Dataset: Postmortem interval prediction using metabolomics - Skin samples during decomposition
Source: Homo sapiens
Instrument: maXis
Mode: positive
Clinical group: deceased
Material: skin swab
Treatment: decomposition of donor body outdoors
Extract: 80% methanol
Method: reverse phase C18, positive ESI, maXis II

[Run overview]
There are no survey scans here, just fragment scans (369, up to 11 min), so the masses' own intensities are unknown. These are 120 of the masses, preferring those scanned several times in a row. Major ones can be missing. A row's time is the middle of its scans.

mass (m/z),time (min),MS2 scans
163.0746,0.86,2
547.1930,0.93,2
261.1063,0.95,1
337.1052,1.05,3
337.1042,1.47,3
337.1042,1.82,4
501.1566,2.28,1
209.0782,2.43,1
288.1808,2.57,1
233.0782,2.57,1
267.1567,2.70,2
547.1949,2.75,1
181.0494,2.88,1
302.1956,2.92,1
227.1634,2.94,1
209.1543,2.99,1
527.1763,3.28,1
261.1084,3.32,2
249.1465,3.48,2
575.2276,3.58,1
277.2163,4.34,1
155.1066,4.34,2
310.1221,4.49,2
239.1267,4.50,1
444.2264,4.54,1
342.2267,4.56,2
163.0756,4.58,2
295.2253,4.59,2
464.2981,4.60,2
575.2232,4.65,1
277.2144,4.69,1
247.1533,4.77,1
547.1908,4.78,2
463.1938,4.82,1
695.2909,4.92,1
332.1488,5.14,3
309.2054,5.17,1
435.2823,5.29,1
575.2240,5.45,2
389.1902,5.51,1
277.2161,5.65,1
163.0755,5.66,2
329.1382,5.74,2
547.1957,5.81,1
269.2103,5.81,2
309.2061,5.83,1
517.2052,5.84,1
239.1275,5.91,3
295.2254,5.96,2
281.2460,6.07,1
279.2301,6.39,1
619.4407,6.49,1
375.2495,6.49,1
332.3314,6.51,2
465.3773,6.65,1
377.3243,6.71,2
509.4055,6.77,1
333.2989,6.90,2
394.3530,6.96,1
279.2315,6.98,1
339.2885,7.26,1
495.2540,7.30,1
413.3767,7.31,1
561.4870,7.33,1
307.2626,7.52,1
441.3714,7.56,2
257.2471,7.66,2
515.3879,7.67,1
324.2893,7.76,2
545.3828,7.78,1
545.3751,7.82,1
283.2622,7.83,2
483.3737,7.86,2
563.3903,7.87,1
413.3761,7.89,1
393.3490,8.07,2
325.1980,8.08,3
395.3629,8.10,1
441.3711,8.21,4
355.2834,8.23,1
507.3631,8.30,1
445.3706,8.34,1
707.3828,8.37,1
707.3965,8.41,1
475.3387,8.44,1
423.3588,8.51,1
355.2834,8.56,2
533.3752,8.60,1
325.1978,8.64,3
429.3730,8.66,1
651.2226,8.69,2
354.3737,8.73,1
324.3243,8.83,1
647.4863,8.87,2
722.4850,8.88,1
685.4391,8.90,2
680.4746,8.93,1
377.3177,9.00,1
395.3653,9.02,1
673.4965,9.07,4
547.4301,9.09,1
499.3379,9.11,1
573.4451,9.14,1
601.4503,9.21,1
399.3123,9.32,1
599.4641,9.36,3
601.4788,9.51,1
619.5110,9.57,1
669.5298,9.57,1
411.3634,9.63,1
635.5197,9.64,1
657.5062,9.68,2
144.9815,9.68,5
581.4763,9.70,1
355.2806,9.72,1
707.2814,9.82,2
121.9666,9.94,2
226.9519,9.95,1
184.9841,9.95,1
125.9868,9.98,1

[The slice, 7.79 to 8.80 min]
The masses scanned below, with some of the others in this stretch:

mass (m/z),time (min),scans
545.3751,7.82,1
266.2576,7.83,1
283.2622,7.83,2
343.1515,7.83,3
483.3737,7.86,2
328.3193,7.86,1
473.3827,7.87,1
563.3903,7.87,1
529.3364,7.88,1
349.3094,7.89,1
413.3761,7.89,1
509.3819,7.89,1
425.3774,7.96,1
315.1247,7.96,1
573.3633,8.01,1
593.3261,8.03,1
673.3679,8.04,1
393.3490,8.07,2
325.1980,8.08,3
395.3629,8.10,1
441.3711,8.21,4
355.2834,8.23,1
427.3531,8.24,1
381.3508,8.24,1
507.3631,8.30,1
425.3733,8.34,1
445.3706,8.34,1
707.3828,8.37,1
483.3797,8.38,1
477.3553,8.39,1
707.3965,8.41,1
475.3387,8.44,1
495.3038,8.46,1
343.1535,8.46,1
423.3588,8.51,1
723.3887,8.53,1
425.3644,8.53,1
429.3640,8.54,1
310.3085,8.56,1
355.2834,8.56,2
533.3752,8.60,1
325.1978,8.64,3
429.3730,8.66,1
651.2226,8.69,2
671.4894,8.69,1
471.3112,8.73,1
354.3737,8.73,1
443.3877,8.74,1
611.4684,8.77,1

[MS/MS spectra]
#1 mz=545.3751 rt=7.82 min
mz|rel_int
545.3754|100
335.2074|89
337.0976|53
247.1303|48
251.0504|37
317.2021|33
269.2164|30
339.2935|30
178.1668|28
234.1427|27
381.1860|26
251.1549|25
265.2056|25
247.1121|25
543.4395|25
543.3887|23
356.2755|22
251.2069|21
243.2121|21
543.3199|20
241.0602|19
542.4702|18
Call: Ion formula probably C31H54NaO6+. This ion alone may not settle the call. Some main peaks are unassigned, so the spectrum may be mixed.

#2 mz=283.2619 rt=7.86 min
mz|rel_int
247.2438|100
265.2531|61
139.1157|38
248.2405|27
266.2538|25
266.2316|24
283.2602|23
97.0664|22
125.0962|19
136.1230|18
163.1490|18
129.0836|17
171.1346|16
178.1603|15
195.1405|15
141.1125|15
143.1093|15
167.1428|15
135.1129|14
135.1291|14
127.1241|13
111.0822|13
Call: The ion is C18H35O2+. Some main peaks are unassigned, so the spectrum may be mixed.

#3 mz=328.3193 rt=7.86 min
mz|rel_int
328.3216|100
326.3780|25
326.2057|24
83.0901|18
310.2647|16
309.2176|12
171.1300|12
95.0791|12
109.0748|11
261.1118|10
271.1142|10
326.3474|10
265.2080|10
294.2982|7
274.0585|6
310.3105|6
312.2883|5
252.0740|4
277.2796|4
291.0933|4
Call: Ion formula probably C20H42NO2+. Some main peaks are unassigned, so the spectrum may be mixed.

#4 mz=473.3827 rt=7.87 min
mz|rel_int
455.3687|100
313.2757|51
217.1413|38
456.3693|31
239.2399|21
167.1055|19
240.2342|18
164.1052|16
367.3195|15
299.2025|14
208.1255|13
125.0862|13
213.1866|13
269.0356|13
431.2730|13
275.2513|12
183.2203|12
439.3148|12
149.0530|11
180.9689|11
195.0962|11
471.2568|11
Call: Ion formula probably C27H53O6+.
Annotated peaks:
  455.3687: C27H51O5+ loss of H2O
  367.3195: C23H43O3+ loss of C4H10O3
  313.2757: C19H37O3+ loss of C8H16O3
  217.1413: C11H21O4+
  213.1866: C13H25O2+
  167.1055: C10H15O2+

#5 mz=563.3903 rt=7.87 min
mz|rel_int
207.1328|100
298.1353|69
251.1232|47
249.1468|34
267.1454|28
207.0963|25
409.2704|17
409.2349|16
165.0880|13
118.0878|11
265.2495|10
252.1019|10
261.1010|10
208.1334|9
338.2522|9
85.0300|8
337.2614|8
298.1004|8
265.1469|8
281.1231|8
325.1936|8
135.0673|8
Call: Low-mass fragments fit 118.0878 C5H12NO2+, 85.0300 C4H5O2+.

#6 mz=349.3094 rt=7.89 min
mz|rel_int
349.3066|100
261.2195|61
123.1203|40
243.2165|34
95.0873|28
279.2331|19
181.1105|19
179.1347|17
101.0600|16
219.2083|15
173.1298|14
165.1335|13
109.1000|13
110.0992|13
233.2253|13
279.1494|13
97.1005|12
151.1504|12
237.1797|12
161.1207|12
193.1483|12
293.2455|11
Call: Losses from the precursor: C4H8 to 293.2455. Low-mass fragments fit 97.1005 C7H13+, 95.0873 C7H11+.

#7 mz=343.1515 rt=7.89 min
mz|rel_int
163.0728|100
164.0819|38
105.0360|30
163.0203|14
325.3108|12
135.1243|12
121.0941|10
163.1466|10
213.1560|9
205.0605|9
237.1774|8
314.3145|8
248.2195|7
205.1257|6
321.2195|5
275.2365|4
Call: The ion is C20H23O5+. A better scan would help confirm this. Some main peaks are unassigned, so the spectrum may be mixed.

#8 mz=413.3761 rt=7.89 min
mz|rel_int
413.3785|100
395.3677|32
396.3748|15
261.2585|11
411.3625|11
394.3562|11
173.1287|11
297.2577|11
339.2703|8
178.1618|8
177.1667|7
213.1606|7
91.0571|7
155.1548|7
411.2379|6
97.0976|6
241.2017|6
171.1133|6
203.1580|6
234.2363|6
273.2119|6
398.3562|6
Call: Ion formula probably C29H49O+.

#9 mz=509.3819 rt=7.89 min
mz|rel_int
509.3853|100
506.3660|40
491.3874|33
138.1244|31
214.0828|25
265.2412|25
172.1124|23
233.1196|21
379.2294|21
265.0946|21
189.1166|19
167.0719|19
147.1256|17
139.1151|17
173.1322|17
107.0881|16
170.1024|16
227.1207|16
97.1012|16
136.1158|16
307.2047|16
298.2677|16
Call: Ion formula probably C30H53O6+. A better scan would help confirm this. Some main peaks are unassigned, so the spectrum may be mixed.

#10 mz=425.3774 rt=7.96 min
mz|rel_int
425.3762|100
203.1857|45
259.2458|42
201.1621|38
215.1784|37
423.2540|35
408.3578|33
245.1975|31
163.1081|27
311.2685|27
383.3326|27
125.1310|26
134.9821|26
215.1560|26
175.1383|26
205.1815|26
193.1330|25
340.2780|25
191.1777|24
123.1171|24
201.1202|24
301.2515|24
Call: Ion formula probably C30H49O+. A better scan would help confirm this. Some main peaks are unassigned, so the spectrum may be mixed.

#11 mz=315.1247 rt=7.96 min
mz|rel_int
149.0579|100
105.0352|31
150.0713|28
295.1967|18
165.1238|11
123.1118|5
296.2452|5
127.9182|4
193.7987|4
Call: [M+H]+ of C18H18O5; best candidate, uncertain: Diethylene glycol dibenzoate, O=C(OCCOCCOC(=O)c1ccccc1)c1ccccc1. Some main peaks are unassigned, so the spectrum may be mixed.

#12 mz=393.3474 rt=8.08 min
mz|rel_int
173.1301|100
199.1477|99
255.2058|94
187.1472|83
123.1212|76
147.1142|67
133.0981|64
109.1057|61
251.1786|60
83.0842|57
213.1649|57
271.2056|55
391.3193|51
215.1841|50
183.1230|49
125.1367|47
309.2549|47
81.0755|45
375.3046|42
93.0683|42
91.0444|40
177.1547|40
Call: Ion formula probably C29H45+. A better scan would help confirm this. Some main peaks are unassigned, so the spectrum may be mixed.

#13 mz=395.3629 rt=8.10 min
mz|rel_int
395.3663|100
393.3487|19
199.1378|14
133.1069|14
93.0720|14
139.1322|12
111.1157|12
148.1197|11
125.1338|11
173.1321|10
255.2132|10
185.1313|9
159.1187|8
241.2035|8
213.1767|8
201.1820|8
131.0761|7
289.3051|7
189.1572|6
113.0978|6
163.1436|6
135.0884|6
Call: Low-mass fragments fit 125.1338 C9H17+, 113.0978 C7H13O+, 111.1157 C8H15+.

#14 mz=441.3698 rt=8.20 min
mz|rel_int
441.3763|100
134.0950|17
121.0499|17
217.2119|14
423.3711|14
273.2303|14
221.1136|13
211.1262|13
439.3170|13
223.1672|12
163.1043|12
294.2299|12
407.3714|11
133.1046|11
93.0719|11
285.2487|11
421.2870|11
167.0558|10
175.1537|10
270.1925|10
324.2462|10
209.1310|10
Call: Ion formula probably C30H49O2+. A better scan would help confirm this. Some main peaks are unassigned, so the spectrum may be mixed.

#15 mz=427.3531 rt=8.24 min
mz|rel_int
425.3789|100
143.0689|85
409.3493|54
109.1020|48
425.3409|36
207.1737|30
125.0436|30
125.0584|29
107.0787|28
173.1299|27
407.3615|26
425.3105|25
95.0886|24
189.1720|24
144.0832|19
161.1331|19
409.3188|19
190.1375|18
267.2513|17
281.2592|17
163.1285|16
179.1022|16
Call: Ion formula probably C29H47O2+. A better scan would help confirm this.

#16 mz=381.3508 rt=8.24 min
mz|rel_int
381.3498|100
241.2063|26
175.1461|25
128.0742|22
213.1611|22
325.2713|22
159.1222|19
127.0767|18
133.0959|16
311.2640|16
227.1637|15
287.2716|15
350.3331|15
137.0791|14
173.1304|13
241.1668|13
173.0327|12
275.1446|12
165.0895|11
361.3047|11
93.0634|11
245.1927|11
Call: Ion formula probably C28H45+. A better scan would help confirm this. Some main peaks are unassigned, so the spectrum may be mixed.

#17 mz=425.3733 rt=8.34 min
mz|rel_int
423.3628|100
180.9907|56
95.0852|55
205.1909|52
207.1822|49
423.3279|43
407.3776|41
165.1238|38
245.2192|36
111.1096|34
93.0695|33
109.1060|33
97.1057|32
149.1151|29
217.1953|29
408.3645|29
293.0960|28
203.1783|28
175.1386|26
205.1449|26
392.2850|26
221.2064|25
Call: Unknown.

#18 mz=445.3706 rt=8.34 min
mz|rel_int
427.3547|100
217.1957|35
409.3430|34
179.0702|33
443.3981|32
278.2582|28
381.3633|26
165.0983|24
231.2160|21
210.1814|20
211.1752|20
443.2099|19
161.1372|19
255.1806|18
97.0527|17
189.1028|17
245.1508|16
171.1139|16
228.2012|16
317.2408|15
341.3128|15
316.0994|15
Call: Ion formula probably C29H49O3+. A better scan would help confirm this.

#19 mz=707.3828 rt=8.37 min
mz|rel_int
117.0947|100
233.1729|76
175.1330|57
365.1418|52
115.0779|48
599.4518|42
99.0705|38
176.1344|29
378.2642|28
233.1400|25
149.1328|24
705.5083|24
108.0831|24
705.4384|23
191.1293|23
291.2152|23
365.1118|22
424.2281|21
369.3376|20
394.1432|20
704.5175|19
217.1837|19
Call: Unknown.

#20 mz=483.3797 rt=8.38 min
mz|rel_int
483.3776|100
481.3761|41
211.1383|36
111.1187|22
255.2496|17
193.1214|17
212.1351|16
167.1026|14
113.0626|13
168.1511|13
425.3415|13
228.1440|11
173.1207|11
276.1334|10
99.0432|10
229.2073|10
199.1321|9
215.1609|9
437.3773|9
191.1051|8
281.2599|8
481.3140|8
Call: Ion formula probably C30H52NaO3+. This ion alone may not settle the call. Some main peaks are unassigned, so the spectrum may be mixed.

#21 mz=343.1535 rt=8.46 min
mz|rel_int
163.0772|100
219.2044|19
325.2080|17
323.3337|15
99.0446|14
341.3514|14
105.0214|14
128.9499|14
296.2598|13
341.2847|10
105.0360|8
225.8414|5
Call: Likely Di(propylene glycol) dibenzoate, CC(COCC(C)OC(=O)c1ccccc1)OC(=O)c1ccccc1 (C20H22O5, [M+H]+).
Structure candidates for C20H22O5 [M+H]+, most likely first:
  Di(propylene glycol) dibenzoate, CC(COCC(C)OC(=O)c1ccccc1)OC(=O)c1ccccc1, p=0.81
  none of these, p=0.19
Annotated peaks:
  163.0772: C10H11O2+ (*CC(C)OC(=O)c1ccccc1)
  99.0446: C5H7O2+

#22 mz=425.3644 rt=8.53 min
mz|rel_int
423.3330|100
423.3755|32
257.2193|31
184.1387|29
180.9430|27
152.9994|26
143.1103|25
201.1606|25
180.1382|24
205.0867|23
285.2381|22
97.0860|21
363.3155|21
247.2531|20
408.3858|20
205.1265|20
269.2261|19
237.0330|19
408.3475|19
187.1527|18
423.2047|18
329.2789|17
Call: Ion formula probably C26H49O4+. A better scan would help confirm this. Some main peaks are unassigned, so the spectrum may be mixed.

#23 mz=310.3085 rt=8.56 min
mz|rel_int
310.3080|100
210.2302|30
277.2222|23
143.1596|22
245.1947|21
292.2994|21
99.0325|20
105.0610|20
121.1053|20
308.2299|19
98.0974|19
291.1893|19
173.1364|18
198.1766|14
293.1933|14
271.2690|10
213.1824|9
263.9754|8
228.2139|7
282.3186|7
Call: Losses from the precursor: H2O to 292.2994. Low-mass fragments fit 98.0974 C6H12N+.

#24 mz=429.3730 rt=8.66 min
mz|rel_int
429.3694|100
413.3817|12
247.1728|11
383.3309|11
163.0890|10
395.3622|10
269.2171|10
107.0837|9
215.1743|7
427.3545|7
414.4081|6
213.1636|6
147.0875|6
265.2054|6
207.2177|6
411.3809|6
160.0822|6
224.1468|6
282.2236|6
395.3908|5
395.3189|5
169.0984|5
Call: Ion formula probably C29H49O2+. A better scan would help confirm this.

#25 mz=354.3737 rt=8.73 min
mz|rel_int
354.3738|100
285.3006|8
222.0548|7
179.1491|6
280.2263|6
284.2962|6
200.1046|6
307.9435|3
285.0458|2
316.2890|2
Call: Ion formula probably C23H48NO+. A better scan would help confirm this.

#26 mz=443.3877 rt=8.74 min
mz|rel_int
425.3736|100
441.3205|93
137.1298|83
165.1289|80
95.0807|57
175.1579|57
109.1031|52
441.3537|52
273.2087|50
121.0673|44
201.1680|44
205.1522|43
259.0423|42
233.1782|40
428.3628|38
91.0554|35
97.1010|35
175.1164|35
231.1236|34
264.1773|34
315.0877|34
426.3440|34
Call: Ion formula probably C30H51O2+. Some main peaks are unassigned, so the spectrum may be mixed.

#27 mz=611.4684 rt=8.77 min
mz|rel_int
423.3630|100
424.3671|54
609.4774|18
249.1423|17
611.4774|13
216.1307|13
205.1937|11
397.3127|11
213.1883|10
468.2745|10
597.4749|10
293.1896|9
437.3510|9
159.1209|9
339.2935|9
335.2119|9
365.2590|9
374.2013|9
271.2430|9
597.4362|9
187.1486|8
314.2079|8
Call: Ion C39H63O5+, likely [M+H]+ of C39H62O5; structure open. A better scan would help confirm this.
Annotated peaks:
  423.3630: C30H47O+ loss of C9H16O4
  397.3127: C27H41O2+
  293.1896: C21H25O+
  271.2430: C20H31+
  205.1937: C15H25+
  187.1486: C14H19+

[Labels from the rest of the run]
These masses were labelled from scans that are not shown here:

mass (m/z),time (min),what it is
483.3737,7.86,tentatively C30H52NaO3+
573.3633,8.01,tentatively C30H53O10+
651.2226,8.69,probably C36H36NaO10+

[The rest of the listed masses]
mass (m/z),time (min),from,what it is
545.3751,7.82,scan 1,tentatively C31H54NaO6+ (the spectrum may be mixed)
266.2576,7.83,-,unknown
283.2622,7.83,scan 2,probably C18H35O2+ (the spectrum may be mixed)
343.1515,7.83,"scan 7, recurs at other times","probably C20H23O5+ (the spectrum may be mixed) (perhaps background, or a peak's tail)"
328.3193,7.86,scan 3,tentatively C20H42NO2+ (the spectrum may be mixed)
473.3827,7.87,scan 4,tentatively C27H53O6+
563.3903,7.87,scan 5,unknown
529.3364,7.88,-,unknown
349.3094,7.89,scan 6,unknown
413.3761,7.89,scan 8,tentatively C29H49O+
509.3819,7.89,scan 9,tentatively C30H53O6+ (the spectrum may be mixed)
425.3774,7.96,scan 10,tentatively C30H49O+ (the spectrum may be mixed)
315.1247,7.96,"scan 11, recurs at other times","tentatively Diethylene glycol dibenzoate, C18H18O5 [M+H]+ (the spectrum may be mixed), usually a lab contaminant (perhaps background, or a peak's tail)"
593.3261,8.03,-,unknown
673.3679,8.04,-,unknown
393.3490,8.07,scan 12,tentatively C29H45+ (the spectrum may be mixed)
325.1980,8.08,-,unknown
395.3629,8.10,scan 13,unknown
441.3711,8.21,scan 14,tentatively C30H49O2+ (the spectrum may be mixed)
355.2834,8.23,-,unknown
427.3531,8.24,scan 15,tentatively C29H47O2+
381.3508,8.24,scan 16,tentatively C28H45+ (the spectrum may be mixed)
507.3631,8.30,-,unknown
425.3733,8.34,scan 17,unknown
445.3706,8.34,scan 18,tentatively C29H49O3+
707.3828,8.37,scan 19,unknown
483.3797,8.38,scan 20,tentatively C30H52NaO3+ (the spectrum may be mixed)
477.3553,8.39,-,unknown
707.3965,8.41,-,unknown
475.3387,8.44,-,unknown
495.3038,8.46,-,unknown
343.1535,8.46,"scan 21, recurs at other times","likely Di(propylene glycol) dibenzoate, C20H22O5 [M+H]+, usually a lab contaminant (perhaps background, or a peak's tail)"
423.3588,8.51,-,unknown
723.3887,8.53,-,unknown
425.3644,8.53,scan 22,tentatively C26H49O4+ (the spectrum may be mixed)
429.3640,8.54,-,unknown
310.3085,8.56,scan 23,unknown
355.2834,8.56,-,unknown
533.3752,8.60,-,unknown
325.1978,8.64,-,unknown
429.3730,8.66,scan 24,tentatively C29H49O2+
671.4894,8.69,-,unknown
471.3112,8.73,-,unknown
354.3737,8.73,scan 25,tentatively C23H48NO+
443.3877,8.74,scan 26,tentatively C30H51O2+ (the spectrum may be mixed)
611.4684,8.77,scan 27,probably C39H62O5 [M+H]+